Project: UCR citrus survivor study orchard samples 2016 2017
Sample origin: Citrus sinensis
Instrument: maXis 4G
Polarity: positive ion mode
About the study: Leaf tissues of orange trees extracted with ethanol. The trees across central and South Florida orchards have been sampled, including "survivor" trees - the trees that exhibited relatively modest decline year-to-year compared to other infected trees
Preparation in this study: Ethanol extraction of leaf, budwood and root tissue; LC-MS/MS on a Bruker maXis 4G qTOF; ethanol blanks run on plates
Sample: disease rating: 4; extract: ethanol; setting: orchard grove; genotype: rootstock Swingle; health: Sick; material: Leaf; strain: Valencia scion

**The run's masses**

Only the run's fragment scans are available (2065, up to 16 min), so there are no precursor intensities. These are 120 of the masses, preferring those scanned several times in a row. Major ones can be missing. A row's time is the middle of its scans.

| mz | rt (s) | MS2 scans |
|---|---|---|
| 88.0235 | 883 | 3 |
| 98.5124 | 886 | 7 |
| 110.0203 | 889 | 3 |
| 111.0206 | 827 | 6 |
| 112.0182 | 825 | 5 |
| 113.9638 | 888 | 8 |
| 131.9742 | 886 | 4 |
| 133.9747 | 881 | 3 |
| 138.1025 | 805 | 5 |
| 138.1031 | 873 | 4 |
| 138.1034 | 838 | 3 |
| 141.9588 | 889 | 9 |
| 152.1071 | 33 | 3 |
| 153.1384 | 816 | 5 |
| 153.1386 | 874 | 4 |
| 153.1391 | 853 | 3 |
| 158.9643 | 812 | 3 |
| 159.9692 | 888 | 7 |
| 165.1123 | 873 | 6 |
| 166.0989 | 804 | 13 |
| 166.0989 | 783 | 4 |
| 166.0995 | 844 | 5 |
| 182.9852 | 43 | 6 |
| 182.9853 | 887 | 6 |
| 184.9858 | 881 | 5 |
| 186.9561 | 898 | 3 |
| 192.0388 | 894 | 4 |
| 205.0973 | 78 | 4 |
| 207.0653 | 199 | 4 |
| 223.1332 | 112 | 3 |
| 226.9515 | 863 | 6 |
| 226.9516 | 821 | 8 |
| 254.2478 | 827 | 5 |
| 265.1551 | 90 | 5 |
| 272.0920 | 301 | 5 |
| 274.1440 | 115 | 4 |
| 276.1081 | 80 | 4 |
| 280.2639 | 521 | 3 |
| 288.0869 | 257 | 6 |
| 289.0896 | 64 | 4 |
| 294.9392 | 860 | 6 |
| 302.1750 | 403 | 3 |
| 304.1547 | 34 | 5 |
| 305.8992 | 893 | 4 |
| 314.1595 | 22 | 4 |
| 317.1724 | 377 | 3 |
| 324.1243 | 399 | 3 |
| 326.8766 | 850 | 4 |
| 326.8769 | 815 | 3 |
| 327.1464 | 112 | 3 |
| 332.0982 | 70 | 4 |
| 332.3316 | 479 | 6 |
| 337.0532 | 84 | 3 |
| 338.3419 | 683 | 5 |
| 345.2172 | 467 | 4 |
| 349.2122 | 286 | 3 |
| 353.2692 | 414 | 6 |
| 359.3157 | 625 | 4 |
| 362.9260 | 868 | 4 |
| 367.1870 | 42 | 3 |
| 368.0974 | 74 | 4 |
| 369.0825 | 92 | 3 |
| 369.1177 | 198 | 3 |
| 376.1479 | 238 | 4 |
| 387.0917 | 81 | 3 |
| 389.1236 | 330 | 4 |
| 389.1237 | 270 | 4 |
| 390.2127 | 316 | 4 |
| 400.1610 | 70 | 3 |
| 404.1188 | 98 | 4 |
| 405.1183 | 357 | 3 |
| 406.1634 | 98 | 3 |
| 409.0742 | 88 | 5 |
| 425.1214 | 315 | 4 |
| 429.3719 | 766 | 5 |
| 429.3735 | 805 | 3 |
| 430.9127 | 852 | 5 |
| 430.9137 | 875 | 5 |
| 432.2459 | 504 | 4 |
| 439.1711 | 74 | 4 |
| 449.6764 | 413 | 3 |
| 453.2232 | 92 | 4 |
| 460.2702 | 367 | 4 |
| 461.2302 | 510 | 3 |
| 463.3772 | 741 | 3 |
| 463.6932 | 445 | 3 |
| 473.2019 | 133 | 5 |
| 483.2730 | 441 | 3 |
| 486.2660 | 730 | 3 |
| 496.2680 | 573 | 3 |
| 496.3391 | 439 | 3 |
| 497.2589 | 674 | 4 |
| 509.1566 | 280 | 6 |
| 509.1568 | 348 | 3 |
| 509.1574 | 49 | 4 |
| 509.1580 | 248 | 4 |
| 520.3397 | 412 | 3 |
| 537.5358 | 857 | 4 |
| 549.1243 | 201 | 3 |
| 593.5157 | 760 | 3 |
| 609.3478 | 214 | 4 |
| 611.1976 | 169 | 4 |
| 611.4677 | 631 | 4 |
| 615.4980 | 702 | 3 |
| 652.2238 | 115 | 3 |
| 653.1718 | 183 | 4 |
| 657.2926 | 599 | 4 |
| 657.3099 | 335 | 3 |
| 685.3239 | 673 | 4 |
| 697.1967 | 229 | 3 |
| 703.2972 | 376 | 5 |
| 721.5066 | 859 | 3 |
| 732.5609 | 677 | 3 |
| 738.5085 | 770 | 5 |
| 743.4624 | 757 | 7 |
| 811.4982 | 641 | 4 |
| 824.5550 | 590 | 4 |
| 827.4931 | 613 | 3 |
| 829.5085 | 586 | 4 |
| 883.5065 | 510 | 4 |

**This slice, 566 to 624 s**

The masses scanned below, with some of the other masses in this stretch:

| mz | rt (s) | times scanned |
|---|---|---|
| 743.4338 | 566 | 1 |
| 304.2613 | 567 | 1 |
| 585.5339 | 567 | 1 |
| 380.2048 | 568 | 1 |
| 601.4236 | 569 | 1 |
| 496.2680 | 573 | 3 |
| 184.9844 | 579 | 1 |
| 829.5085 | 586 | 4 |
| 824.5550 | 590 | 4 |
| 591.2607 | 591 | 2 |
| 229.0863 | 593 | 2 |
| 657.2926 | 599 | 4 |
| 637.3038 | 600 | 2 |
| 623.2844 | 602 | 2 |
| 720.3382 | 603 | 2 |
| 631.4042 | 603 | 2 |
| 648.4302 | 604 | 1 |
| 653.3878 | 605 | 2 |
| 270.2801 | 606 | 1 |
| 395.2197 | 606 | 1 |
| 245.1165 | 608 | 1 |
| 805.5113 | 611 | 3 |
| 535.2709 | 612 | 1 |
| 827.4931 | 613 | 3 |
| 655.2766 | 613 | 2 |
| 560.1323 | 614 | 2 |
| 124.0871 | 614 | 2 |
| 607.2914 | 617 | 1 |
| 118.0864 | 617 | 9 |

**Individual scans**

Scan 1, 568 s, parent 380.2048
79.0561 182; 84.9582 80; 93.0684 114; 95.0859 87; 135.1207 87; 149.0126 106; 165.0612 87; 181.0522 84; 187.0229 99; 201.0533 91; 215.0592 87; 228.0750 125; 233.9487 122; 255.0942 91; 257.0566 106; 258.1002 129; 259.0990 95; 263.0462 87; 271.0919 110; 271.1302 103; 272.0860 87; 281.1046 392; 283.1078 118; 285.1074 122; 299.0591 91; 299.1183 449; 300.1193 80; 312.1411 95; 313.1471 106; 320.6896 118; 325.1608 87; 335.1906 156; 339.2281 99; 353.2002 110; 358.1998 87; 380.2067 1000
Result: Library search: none. No confident formula. Precursor loses C5H8 to 312.1411. Small ions: 95.0859 C7H11+.

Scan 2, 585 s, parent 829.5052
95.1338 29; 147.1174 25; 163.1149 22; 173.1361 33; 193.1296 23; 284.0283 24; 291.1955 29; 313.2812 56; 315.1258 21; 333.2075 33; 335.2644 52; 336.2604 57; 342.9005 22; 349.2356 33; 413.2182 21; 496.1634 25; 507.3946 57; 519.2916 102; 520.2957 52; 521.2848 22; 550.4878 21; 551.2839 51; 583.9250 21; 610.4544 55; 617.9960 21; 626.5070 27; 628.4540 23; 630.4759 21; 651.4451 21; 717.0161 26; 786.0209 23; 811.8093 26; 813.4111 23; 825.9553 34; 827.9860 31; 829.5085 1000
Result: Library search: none. No confident formula. Small ions: 147.1174 C11H15+.

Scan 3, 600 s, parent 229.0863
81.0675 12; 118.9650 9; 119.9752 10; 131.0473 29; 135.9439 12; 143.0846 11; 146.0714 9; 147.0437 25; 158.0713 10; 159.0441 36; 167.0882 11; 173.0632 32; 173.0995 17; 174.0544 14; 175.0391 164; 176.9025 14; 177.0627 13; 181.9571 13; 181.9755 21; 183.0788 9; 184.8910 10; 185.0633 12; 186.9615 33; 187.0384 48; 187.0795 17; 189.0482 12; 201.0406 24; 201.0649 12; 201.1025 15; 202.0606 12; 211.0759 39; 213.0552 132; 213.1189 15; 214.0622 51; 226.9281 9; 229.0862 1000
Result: Ion C14H13O3+, likely [M+H]+ of C14H12O3; structure open. Class: Coumarins and derivatives. This scan alone may not settle the call.
Possible structures for C14H12O3 [M+H]+ (probability):
- 8% Seselin, CC1(C)C=Cc2c(ccc3ccc(=O)oc23)O1
- 7% angenomalin, C=C(C)C1Cc2c(ccc3ccc(=O)oc23)O1
- 85% something else

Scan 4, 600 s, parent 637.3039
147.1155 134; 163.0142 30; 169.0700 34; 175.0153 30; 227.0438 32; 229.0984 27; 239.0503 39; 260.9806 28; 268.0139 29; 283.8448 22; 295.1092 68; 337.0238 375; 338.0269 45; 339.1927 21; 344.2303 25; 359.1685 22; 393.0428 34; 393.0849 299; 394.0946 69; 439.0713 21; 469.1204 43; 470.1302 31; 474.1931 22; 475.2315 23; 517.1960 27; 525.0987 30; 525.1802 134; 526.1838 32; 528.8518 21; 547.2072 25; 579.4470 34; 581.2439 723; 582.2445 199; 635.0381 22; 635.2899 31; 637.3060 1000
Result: Ion formula probably C33H51O8P2+.
Possible structures for C33H50O8P2 [M+H]+ (probability):
- 47% CC(C)(C)c1ccc(OP2(=O)OCC3(CO2)COP(=O)(Oc2ccc(C(C)(C)C)cc2C(C)(C)C)OC3)c(C(C)(C)C)c1
- 53% something else

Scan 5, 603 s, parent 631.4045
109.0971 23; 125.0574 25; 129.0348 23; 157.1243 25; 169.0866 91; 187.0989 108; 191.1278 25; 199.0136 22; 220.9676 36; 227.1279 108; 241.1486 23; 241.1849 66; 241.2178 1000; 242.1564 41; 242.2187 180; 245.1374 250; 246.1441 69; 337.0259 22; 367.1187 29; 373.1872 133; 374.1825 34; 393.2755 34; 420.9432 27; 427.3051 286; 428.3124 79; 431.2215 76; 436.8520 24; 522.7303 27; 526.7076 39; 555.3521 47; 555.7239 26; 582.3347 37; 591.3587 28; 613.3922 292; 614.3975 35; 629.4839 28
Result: Ion C33H59O11+, likely [M+H]+ of C33H58O11; structure open. This ion alone may not settle the call.

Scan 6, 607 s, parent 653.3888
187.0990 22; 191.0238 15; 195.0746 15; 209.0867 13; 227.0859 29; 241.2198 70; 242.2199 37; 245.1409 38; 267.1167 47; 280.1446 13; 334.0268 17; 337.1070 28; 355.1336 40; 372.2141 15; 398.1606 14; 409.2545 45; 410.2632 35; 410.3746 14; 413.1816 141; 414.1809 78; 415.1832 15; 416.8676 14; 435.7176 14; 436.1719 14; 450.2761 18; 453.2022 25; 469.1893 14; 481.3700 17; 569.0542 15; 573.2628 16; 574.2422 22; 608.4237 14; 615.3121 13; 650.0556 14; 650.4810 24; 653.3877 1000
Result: Appears at about the same time as scan 5, and the two masses fit one molecule, C33H58O11, as [M+H]+ there and [M+Na]+ here. So this ion is probably C33H58NaO11+.

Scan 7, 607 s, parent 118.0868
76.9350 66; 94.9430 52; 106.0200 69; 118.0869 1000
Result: Ion formula probably C5H12NO2+. This scan alone may not settle the call.

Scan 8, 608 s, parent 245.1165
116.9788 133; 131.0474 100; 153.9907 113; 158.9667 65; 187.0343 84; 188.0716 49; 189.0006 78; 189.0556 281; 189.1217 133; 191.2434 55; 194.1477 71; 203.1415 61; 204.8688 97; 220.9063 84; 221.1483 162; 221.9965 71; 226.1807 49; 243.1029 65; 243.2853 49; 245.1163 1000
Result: [M+H]+ of C15H16O3; a weak lead is Osthole, COc1ccc2ccc(=O)oc2c1CC=C(C)C or something close to it.

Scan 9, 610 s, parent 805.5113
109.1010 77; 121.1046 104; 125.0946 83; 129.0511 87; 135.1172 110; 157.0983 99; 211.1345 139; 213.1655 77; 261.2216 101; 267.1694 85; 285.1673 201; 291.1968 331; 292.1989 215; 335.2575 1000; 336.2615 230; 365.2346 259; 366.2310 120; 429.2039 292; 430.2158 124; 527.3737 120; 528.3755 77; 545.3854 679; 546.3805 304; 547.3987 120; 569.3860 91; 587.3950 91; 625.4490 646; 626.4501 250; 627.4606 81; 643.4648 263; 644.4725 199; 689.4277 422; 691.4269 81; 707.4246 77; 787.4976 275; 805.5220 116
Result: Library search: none. No confident formula. Precursor loses H2O to 787.4976, C6H12O6 to 625.4490. Small ions: 135.1172 C10H15+, 109.1010 C8H13+.

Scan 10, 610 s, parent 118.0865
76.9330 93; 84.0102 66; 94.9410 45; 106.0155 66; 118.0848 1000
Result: Ion formula probably C5H12NO2+.

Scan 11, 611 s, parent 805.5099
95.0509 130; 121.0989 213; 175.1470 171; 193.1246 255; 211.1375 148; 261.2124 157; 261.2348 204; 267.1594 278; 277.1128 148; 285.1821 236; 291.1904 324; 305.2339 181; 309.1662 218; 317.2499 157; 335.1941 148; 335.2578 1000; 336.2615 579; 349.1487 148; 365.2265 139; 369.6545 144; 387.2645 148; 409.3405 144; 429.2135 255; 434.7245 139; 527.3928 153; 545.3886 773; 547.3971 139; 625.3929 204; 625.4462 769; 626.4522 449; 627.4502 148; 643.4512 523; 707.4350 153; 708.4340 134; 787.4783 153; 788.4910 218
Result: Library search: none. No confident formula. Precursor loses C6H12O6 to 625.4462.

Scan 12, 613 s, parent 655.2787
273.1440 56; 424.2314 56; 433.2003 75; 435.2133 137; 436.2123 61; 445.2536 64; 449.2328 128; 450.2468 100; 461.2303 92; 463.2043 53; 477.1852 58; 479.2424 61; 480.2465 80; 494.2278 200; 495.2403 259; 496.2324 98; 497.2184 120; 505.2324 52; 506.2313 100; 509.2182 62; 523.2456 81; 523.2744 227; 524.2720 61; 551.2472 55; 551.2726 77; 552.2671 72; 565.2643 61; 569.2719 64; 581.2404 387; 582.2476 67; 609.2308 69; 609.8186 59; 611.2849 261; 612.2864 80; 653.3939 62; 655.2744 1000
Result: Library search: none. No confident formula. Precursor loses CO2 to 611.2849, C6H10O4 to 509.2182, C6H8O6 to 479.2424.

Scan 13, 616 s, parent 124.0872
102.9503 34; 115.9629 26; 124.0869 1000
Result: Ion formula probably C6H10N3+. This scan alone may not settle the call.

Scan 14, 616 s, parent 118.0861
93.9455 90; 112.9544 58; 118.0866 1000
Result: Ion formula probably C5H12NO2+.

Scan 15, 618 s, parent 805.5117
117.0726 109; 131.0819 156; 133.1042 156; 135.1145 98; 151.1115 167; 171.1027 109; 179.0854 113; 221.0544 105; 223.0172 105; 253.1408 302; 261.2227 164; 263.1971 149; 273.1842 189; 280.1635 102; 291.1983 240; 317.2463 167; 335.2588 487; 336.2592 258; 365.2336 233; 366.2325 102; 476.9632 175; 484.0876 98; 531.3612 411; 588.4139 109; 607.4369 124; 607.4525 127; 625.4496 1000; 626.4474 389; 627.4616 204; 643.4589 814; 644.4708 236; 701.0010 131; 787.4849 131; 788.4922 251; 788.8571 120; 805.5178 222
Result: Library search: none. No confident formula. Precursor loses C6H10O5 to 643.4589, C6H12O6 to 625.4496.

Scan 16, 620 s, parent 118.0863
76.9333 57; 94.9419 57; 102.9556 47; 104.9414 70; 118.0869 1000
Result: Ion formula probably C5H12NO2+.

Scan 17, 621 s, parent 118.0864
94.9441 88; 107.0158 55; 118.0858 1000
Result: Ion formula probably C5H12NO2+.

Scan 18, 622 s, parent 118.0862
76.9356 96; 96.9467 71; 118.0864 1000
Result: Composition C5H12NO2+; not identified further. This scan alone may not settle the call.

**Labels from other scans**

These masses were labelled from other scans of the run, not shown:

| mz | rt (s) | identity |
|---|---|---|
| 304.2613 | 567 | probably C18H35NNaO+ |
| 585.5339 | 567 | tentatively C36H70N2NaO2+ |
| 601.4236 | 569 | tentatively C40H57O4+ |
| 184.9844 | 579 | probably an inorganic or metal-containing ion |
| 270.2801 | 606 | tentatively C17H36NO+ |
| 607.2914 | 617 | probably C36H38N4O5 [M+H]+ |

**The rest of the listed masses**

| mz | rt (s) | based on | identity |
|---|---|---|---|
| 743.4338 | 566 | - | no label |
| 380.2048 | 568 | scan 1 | no label |
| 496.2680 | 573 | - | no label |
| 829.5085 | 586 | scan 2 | no label |
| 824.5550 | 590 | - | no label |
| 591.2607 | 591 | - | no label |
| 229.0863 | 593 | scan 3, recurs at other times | probably C14H12O3 [M+H]+ (perhaps background, or a peak's tail) |
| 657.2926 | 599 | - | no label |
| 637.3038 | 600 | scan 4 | tentatively C33H51O8P2+ |
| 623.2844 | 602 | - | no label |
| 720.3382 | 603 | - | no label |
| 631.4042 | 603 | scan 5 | probably C33H58O11 [M+H]+ |
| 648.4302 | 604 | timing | probably [M+NH4]+ of the molecule that gives 631.4042 (C33H58O11) |
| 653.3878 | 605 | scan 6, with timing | probably [M+Na]+ of the molecule that gives 631.4042 (C33H58O11) |
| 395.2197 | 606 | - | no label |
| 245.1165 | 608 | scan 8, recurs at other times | tentatively Osthole or an isomer, C15H16O3 [M+H]+ (perhaps background, or a peak's tail) |
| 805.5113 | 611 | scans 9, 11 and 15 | no label |
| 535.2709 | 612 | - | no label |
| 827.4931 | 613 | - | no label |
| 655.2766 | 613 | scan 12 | no label |
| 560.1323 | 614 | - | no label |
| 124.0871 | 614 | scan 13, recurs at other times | tentatively C6H10N3+ (perhaps background, or a peak's tail) |
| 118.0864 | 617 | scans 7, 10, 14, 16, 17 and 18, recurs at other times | tentatively C5H12NO2+ (perhaps background, or a peak's tail) |

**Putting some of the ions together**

- At 603 s, 3 masses probably come from one molecule, C33H58O11: 631.4042 [M+H]+, 653.3878 [M+Na]+ and 648.4302 [M+NH4]+.